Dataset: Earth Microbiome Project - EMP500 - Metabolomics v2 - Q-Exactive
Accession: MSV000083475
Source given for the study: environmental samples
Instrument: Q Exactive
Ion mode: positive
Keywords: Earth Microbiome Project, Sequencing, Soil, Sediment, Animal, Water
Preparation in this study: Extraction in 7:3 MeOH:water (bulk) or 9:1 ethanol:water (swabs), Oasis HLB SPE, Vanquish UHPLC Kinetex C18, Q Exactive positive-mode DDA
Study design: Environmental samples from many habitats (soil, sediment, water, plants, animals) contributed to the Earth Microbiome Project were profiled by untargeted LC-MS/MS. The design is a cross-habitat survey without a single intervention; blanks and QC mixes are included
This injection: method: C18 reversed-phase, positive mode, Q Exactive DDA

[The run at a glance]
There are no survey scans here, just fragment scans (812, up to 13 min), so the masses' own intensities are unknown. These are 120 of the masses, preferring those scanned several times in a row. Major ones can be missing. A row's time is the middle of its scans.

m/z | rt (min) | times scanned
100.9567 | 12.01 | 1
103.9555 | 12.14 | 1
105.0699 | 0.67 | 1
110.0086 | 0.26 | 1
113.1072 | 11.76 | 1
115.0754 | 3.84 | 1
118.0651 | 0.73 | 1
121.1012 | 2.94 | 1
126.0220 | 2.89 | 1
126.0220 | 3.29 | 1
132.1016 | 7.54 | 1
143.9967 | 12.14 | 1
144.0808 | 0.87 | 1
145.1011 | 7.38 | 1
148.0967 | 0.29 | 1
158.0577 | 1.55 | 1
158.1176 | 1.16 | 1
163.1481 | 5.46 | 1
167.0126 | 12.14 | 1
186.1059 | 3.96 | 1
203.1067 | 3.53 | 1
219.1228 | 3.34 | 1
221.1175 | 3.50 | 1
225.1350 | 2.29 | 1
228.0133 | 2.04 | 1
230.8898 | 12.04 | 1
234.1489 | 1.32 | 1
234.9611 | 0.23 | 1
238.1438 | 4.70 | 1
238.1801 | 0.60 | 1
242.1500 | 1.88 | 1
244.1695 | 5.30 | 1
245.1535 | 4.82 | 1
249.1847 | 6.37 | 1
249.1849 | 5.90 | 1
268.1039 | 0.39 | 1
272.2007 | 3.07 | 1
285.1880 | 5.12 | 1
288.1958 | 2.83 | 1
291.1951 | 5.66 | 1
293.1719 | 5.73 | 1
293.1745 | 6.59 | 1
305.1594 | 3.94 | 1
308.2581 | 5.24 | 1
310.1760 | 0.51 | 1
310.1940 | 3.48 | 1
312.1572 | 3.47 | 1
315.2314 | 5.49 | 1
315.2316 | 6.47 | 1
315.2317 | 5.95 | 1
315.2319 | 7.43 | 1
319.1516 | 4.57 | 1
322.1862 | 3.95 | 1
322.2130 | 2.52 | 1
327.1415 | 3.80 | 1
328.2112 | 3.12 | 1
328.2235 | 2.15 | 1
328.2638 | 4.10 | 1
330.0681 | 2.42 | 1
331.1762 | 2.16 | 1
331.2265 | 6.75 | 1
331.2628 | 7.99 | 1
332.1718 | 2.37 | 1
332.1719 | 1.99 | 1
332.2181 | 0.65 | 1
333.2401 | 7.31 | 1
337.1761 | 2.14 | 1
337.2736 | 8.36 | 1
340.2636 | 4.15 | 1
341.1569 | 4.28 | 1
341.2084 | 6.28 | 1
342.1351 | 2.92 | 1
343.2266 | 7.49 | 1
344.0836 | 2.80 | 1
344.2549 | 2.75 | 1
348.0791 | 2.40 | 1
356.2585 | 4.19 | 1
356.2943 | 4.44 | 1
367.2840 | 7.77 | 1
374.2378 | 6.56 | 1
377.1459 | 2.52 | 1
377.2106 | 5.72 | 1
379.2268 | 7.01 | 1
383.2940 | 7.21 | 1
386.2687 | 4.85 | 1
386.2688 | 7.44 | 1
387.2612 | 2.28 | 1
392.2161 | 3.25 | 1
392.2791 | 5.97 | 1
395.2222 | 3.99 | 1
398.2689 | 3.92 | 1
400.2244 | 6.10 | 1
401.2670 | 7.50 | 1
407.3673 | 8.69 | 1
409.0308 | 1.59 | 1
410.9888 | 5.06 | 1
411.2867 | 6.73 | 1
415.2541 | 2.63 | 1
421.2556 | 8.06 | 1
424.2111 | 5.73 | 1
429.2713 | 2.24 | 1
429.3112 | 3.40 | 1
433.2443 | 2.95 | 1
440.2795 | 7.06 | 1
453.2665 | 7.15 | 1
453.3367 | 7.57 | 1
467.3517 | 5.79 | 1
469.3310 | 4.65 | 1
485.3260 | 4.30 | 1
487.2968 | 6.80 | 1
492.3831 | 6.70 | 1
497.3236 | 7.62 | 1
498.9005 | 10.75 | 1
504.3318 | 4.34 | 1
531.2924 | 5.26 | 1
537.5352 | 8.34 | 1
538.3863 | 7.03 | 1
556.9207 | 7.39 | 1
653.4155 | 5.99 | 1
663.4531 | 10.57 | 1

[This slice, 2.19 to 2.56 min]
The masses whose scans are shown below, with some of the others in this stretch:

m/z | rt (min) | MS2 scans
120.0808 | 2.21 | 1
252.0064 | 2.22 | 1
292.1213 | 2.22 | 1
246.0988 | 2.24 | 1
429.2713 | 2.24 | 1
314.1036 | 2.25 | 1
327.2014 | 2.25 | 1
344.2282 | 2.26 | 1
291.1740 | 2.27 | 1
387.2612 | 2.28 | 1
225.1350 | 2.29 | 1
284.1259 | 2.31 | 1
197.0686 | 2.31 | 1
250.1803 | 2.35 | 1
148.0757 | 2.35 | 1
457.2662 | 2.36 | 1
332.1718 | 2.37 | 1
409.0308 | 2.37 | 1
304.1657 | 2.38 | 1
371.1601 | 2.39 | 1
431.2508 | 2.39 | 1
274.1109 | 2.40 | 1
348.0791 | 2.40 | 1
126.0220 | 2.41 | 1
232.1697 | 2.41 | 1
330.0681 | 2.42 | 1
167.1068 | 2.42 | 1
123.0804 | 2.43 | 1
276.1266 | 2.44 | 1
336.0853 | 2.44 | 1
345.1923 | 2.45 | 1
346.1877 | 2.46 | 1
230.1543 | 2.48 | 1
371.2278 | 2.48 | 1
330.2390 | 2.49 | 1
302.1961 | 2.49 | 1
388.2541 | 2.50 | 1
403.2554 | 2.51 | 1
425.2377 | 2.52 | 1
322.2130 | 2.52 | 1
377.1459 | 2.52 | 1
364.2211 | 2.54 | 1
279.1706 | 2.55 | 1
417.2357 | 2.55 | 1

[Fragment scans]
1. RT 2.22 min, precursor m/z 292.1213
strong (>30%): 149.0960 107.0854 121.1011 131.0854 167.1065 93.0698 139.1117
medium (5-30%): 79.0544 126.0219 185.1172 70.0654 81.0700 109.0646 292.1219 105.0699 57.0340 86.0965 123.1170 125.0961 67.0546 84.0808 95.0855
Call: Tentatively the lipid FA 10:2;O amide of taurine (C12H21NO5S, [M+H]+).
Peaks: 57.0340: C3H5O+; 67.0546: C5H7+; 70.0654: C4H8N+; 79.0544: C6H7+; 81.0700: C6H9+; 84.0808: C5H10N+; 86.0965: C5H12N+; 93.0698: C7H9+; 95.0855: C7H11+; 105.0699: C8H9+; 107.0854: C8H11+; 109.0646: C7H9O+; 121.1011: C9H13+; 123.1170: C9H15+; 125.0961: C8H13O+; 126.0219: C2H8NO3S+; 131.0854: C10H11+; 139.1117: C9H15O+; 149.0960: C10H13O+; 167.1065: C10H15O2+; 185.1172: C10H17O3+; 292.1219: C12H22NO5S+ precursor

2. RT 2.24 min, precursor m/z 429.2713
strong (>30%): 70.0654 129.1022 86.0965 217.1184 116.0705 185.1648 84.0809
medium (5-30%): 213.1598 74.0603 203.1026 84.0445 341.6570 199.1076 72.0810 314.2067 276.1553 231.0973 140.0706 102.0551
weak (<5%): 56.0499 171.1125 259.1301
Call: Likely formula C20H36N4O6 ([M+H]+, ion C20H37N4O6+).
Peaks: 56.0499: C3H6N+; 70.0654: C4H8N+; 72.0810: C4H10N+; 74.0603: C3H8NO+; 84.0445: C4H6NO+; 84.0809: C5H10N+; 86.0965: C5H12N+; 102.0551: C4H8NO2+; 116.0705: C5H10NO2+; 129.1022: C6H13N2O+; 140.0706: C7H10NO2+; 171.1125: C8H15N2O2+; 185.1648: C10H21N2O+; 199.1076: C9H15N2O3+; 203.1026: C8H15N2O4+; 213.1598: C11H21N2O2+; 217.1184: C9H17N2O4+; 231.0973: C9H15N2O5+; 276.1553: C11H22N3O5+; 314.2067: C15H28N3O4+

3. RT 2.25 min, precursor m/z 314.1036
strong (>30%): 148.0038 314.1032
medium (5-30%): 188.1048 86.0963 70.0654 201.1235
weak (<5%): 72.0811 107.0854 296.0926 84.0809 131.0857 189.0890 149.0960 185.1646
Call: Comes out with scan 1, and together they fit one molecule, C12H21NO5S, as [M+H]+ there and [M+Na]+ here. That would make the ion C12H21NNaO5S+.
Peaks: 70.0654: C4H8N+; 86.0963: C5H12N+; 188.1048: C10H15NNaO+; 314.1032: C12H21NNaO5S+ precursor

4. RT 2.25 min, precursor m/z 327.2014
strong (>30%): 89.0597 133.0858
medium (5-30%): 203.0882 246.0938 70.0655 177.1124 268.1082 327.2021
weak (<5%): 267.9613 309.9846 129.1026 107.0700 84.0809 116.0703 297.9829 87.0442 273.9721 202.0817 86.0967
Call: heptaethylene glycol, OCCOCCOCCOCCOCCOCCOCCO; C14H30O8, [M+H]+. No standard was run. Class: Organooxygen compounds. A better scan would help confirm this.
Chance of each structure for C14H30O8 [M+H]+: heptaethylene glycol, OCCOCCOCCOCCOCCOCCOCCO: 0.92; none of these: 0.08
Peaks: 89.0597: C4H9O2+ (*CCOCCO); 133.0858: C6H13O3+ (*CCOCCOCCO); 177.1124: C8H17O4+ (*CCOCCOCCOCCO); 327.2021: C14H31O8+ precursor

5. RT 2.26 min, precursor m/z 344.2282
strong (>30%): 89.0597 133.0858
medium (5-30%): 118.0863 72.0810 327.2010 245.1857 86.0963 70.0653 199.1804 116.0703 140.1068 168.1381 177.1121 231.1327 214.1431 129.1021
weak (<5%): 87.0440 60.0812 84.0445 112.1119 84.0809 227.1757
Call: Comes out with scan 4, and the two masses fit one molecule, C14H30O8, as [M+H]+ there and [M+NH4]+ here. So this ion is probably C14H34NO8+.
Peaks: 87.0440: C4H7O2+; 89.0597: C4H9O2+; 133.0858: C6H13O3+; 168.1381: C10H18NO+; 177.1121: C8H17O4+; 214.1431: C11H20NO3+; 327.2010: C14H31O8+ (loss of NH3)

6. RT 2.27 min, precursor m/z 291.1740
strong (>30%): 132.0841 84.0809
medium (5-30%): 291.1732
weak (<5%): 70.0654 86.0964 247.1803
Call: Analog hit: Met-Leu | CSCCC(N)C(=O)NC(CC(C)C)C(=O)O | [M+H]+ | delta +28.0313 | +C2H4. 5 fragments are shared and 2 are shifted. Ion C13H27N2O3S+, neutral C13H26N2O3S. The link is tentative.
Peaks: 70.0654: C4H8N+; 84.0809: C5H10N+; 86.0964: C5H12N+; 132.0841: C6H14NS+; 291.1732: C13H27N2O3S+ precursor

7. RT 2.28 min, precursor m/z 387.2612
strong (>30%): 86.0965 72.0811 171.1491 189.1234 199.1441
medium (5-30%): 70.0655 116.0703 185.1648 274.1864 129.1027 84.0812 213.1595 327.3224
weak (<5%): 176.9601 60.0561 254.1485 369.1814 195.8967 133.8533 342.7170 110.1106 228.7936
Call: Likely formula C18H34N4O5 ([M+H]+, ion C18H35N4O5+).
Peaks: 70.0655: C4H8N+; 72.0811: C4H10N+; 84.0812: C5H10N+; 86.0965: C5H12N+; 116.0703: C5H10NO2+; 129.1027: C6H13N2O+; 171.1491: C9H19N2O+; 185.1648: C10H21N2O+; 189.1234: C8H17N2O3+; 199.1441: C10H19N2O2+; 213.1595: C11H21N2O2+

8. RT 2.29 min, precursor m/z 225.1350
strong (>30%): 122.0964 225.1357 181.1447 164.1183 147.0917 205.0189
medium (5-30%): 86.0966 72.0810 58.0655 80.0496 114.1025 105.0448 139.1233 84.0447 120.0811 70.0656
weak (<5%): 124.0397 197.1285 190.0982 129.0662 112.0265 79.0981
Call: Likely formula C10H16N4O2 ([M+H]+, ion C10H17N4O2+).
Peaks: 58.0655: C3H8N+; 70.0656: C4H8N+; 72.0810: C4H10N+; 80.0496: C5H6N+; 84.0447: C4H6NO+; 86.0966: C5H12N+; 105.0448: C6H5N2+; 114.1025: C5H12N3+; 120.0811: C8H10N+; 122.0964: C8H12N+; 139.1233: C8H15N2+ (loss of C2H2N2O2); 147.0917: C9H11N2+ (loss of CH6N2O2); 164.1183: C9H14N3+ (loss of CH3NO2); 181.1447: C9H17N4+ (loss of CO2); 225.1357: C10H17N4O2+ precursor

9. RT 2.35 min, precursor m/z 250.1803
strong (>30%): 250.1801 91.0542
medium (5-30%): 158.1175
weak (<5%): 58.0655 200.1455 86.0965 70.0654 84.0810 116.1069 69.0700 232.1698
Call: Likely formula C15H24NO2 ([M]+, ion C15H24NO2+).
Chance of each structure for C15H24NO2 [M]+: C[N+](C)(CCCCCC(=O)O)Cc1ccccc1 (in silico): 0.23; none of these: 0.77
Peaks: 58.0655: C3H8N+; 70.0654: C4H8N+; 86.0965: C5H12N+; 91.0542: C7H7+; 158.1175: C8H16NO2+ (loss of C7H8); 250.1801: C15H24NO2+ precursor

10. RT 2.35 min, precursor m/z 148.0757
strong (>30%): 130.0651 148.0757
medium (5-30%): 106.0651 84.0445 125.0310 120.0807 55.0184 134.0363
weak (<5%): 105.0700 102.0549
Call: Likely formula C9H9NO ([M+H]+, ion C9H10NO+).
Peaks: 55.0184: C3H3O+ (loss of C6H7N); 84.0445: C4H6NO+ (loss of C5H4); 106.0651: C7H8N+ (loss of C2H2O); 120.0807: C8H10N+ (loss of CO); 130.0651: C9H8N+ (loss of H2O); 148.0757: C9H10NO+ precursor

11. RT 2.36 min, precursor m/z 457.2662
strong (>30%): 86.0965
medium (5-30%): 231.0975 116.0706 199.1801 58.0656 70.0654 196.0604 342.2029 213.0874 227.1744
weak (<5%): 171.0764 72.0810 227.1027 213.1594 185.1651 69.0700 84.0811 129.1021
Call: Likely formula C21H36N4O7 ([M+H]+, ion C21H37N4O7+).
Peaks: 58.0656: C3H8N+; 70.0654: C4H8N+; 86.0965: C5H12N+; 116.0706: C5H10NO2+; 171.0764: C7H11N2O3+; 196.0604: C9H10NO4+; 199.1801: C11H23N2O+; 213.0874: C9H13N2O4+; 227.1744: C12H23N2O2+; 231.0975: C9H15N2O5+; 342.2029: C16H28N3O5+

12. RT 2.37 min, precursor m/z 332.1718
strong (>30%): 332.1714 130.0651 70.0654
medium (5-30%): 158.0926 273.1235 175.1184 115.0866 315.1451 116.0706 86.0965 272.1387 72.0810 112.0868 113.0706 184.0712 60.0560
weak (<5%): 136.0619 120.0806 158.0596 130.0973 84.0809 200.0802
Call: Likely formula C16H21N5O3 ([M+H]+, ion C16H22N5O3+). Class: Carboxylic acids and derivatives.
Chance of each structure for C16H21N5O3 [M+H]+: N=C(N)NCCCC(NC(=O)Cc1c[nH]c2ccccc12)C(=O)O (in silico): 0.22; none of these: 0.78
Peaks: 70.0654: C4H8N+; 72.0810: C4H10N+; 84.0809: C5H10N+; 86.0965: C5H12N+; 112.0868: C5H10N3+; 113.0706: C5H9N2O+; 115.0866: C5H11N2O+; 116.0706: C5H10NO2+; 120.0806: C8H10N+; 130.0651: C9H8N+; 130.0973: C5H12N3O+; 136.0619: C5H6N5+; 158.0596: C10H8NO+; 158.0926: C6H12N3O2+; 175.1184: C6H15N4O2+; 184.0712: C7H10N3O3+; 272.1387: C15H18N3O2+ (loss of CH4N2O); 273.1235: C15H17N2O3+ (loss of CH5N3); 315.1451: C16H19N4O3+ (loss of NH3); 332.1714: C16H22N5O3+ precursor

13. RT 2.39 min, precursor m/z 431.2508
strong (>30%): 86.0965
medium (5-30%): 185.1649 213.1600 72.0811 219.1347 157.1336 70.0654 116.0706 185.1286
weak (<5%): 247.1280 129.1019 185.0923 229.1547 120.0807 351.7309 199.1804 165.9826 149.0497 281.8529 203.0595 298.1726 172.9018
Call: Likely formula C19H34N4O7 ([M+H]+, ion C19H35N4O7+).
Peaks: 70.0654: C4H8N+; 72.0811: C4H10N+; 86.0965: C5H12N+; 116.0706: C5H10NO2+; 129.1019: C6H13N2O+; 157.1336: C8H17N2O+; 185.1286: C9H17N2O2+; 185.1649: C10H21N2O+; 213.1600: C11H21N2O2+; 219.1347: C9H19N2O4+; 247.1280: C10H19N2O5+

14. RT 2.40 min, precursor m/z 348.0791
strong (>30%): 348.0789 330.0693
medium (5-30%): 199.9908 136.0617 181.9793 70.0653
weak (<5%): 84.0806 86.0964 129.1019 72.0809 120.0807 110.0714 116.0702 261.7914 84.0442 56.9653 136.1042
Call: Losses from the precursor: H2O to 330.0693. Formula candidates: C10H14N5O9+, score 0.57; C11H18N5O4S2+, score 0.14. Top candidate: [M+H]+ of C10H13N5O9. Assuming C10H14N5O9+: assigned product ions: 330.0693 C10H12N5O8+, 136.0617 C5H6N5+, 120.0807 C8H10N+, 116.0702 C5H10NO2+, 110.0714 C5H8N3+, 84.0806 C5H10N+, 72.0809 C4H10N+, 70.0653 C4H8N+. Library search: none.

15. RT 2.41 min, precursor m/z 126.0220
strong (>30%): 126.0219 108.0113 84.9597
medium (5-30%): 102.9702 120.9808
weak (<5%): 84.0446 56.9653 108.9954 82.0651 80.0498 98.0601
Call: Tentatively Taurine, NCCS(=O)(=O)O (C2H7NO3S, [M+H]+).

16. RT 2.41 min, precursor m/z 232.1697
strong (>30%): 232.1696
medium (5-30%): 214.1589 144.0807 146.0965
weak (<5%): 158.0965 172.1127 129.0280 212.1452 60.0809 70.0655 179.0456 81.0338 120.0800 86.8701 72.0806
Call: Ion formula C15H22NO+; adduct and structure open.
Peaks: 60.0809: C3H10N+; 70.0655: C4H8N+; 72.0806: C4H10N+; 81.0338: C5H5O+; 120.0800: C8H10N+; 144.0807: C10H10N+ (loss of C5H12O); 146.0965: C10H12N+ (loss of C5H10O); 158.0965: C11H12N+ (loss of C4H10O); 172.1127: C12H14N+ (loss of C3H8O); 214.1589: C15H20N+ (loss of H2O); 232.1696: C15H22NO+ precursor

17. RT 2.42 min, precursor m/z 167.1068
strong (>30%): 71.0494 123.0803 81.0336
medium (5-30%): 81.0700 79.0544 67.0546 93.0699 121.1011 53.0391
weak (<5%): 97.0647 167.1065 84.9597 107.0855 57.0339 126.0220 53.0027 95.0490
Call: Ion formula C10H15O2+; adduct and structure open.
Peaks: 53.0391: C4H5+; 67.0546: C5H7+; 71.0494: C4H7O+ (loss of C6H8O); 79.0544: C6H7+ (loss of C4H8O2); 81.0336: C5H5O+ (loss of C5H10O); 81.0700: C6H9+ (loss of C4H6O2); 93.0699: C7H9+ (loss of C3H6O2); 97.0647: C6H9O+ (loss of C4H6O); 121.1011: C9H13+ (loss of CH2O2); 123.0803: C8H11O+ (loss of C2H4O); 167.1065: C10H15O2+ precursor

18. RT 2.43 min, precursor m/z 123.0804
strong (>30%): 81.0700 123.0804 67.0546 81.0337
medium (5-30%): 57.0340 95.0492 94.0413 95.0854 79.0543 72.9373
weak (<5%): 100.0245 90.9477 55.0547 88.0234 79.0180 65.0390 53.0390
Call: Ion formula C8H11O+; adduct and structure open.
Peaks: 57.0340: C3H5O+ (loss of C5H6); 67.0546: C5H7+ (loss of C3H4O); 79.0543: C6H7+ (loss of C2H4O); 81.0337: C5H5O+ (loss of C3H6); 81.0700: C6H9+ (loss of C2H2O); 94.0413: C6H6O+•; 95.0492: C6H7O+ (loss of C2H4); 95.0854: C7H11+ (loss of CO); 123.0804: C8H11O+ precursor

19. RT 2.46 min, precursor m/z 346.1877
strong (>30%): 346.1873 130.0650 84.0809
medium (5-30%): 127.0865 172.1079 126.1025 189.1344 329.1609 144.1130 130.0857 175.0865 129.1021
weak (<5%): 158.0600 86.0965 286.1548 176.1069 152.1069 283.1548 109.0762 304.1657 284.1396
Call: Tentative composition C17H24N5O3+.
Peaks: 84.0809: C5H10N+; 126.1025: C6H12N3+; 127.0865: C6H11N2O+; 129.1021: C6H13N2O+; 130.0650: C9H8N+; 130.0857: C6H12NO2+; 144.1130: C6H14N3O+; 158.0600: C10H8NO+; 172.1079: C7H14N3O2+; 175.0865: C10H11N2O+; 189.1344: C7H17N4O2+; 329.1609: C17H21N4O3+ (loss of NH3); 346.1873: C17H24N5O3+ precursor

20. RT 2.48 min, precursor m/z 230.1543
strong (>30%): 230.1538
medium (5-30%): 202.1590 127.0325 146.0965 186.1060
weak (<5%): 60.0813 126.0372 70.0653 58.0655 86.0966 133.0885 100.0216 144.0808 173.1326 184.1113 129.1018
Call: Tentative composition C15H20NO+.
Peaks: 58.0655: C3H8N+; 60.0813: C3H10N+; 70.0653: C4H8N+; 86.0966: C5H12N+; 146.0965: C10H12N+ (loss of C5H8O); 202.1590: C14H20N+ (loss of CO); 230.1538: C15H20NO+ precursor

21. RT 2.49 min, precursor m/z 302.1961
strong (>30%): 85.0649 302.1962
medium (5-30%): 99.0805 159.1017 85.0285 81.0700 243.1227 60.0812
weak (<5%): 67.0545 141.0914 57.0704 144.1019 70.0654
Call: Ion formula C15H28NO5+; adduct and structure open. Class: Fatty Acyls.
Peaks: 60.0812: C3H10N+; 67.0545: C5H7+; 81.0700: C6H9+; 85.0285: C4H5O2+; 85.0649: C5H9O+; 99.0805: C6H11O+; 159.1017: C8H15O3+; 243.1227: C12H19O5+ (loss of C3H9N); 302.1962: C15H28NO5+ precursor

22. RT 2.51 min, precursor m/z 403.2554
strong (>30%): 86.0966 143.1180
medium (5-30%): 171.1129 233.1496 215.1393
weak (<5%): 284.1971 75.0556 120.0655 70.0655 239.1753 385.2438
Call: Likely formula C18H34N4O6 ([M+H]+, ion C18H35N4O6+).
Peaks: 75.0556: C2H7N2O+; 86.0966: C5H12N+; 143.1180: C7H15N2O+; 171.1129: C8H15N2O2+; 215.1393: C10H19N2O3+; 233.1496: C10H21N2O4+; 284.1971: C14H26N3O3+

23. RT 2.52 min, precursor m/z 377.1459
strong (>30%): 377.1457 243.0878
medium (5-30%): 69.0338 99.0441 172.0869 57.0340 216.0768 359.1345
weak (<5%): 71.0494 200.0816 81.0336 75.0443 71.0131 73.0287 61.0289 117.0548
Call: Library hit: Riboflavin; C17H20N4O6; [M+H]+; Cc1cc2nc3c(=O)[nH]c(=O)nc-3n(CC(O)C(O)C(O)CO)c2cc1C.
Peaks: 57.0340: C3H5O+; 61.0289: C2H5O2+; 69.0338: C4H5O+; 71.0131: C3H3O2+; 71.0494: C4H7O+; 73.0287: C3H5O2+; 75.0443: C3H7O2+; 81.0336: C5H5O+; 99.0441: C5H7O2+; 117.0548: C5H9O3+; 172.0869: C10H10N3+; 200.0816: C11H10N3O+; 216.0768: C11H10N3O2+; 243.0878: C12H11N4O2+ (*n1c2nc(=O)[nH]c(=O)c-2nc2cc(C)c(C)cc21); 359.1345: C17H19N4O5+ (loss of H2O); 377.1457: C17H21N4O6+ precursor

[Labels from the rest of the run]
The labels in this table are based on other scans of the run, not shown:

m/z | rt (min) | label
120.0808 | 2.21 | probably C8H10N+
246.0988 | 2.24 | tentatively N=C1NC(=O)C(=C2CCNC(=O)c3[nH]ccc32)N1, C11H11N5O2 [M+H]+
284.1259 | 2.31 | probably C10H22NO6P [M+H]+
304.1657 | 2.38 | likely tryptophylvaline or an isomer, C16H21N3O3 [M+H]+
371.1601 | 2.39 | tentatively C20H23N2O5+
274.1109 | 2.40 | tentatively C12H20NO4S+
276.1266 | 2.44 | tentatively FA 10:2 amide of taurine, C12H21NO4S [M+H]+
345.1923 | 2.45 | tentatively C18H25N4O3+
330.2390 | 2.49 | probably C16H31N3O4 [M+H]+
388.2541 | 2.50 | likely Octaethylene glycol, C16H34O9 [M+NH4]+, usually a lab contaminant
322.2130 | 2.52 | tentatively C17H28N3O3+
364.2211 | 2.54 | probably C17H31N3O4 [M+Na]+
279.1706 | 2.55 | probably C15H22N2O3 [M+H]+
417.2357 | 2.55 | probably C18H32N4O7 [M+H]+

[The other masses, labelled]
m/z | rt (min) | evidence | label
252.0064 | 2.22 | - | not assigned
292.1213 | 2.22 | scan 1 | tentatively FA 10:2;O amide of taurine, C12H21NO5S [M+H]+
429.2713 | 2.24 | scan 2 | probably C20H36N4O6 [M+H]+
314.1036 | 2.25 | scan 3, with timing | probably [M+Na]+ of the molecule that gives 292.1213 (tentatively FA 10:2;O amide of taurine)
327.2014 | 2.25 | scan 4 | likely heptaethylene glycol, C14H30O8 [M+H]+, usually a lab contaminant
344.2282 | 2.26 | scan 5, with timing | probably [M+NH4]+ of the molecule that gives 327.2014 (likely heptaethylene glycol), usually a lab contaminant
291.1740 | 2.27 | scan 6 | probably C13H26N2O3S [M+H]+
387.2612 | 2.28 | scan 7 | probably C18H34N4O5 [M+H]+
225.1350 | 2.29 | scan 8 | probably C10H16N4O2 [M+H]+
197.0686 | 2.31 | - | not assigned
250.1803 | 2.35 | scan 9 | probably C15H24NO2 [M]+
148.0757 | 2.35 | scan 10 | probably C9H9NO [M+H]+
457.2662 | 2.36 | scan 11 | probably C21H36N4O7 [M+H]+
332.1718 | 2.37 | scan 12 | probably C16H21N5O3 [M+H]+
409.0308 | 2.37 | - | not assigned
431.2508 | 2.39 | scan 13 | probably C19H34N4O7 [M+H]+
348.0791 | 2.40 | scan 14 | not assigned
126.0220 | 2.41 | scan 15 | tentatively Taurine, C2H7NO3S [M+H]+
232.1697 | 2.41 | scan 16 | C15H22NO+
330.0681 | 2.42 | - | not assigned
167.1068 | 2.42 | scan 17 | C10H15O2+
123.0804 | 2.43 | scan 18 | C8H11O+
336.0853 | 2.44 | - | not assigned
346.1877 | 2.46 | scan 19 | tentatively C17H24N5O3+
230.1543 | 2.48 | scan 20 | tentatively C15H20NO+
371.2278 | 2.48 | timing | probably [M+H]+ of the molecule that gives 388.2541 (likely Octaethylene glycol), usually a lab contaminant
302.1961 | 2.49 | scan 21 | C15H28NO5+
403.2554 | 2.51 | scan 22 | probably C18H34N4O6 [M+H]+
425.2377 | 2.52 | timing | probably [M+Na]+ of the molecule that gives 403.2554 (C18H34N4O6)
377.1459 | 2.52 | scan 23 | putatively Riboflavin, C17H20N4O6 [M+H]+

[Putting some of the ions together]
- At 2.22 min, 2 masses probably come from one molecule, tentatively FA 10:2;O amide of taurine (C12H21NO5S): 292.1213 [M+H]+ and 314.1036 [M+Na]+.
- At 2.25 min, 2 masses probably come from one molecule, likely heptaethylene glycol (C14H30O8), usually a lab contaminant: 327.2014 [M+H]+ and 344.2282 [M+NH4]+.
- At 2.50 min, 2 masses probably come from one molecule, likely Octaethylene glycol (C16H34O9), usually a lab contaminant: 388.2541 [M+NH4]+ and 371.2278 [M+H]+.
- At 2.51 min, 2 masses probably come from one molecule, C18H34N4O6: 403.2554 [M+H]+ and 425.2377 [M+Na]+.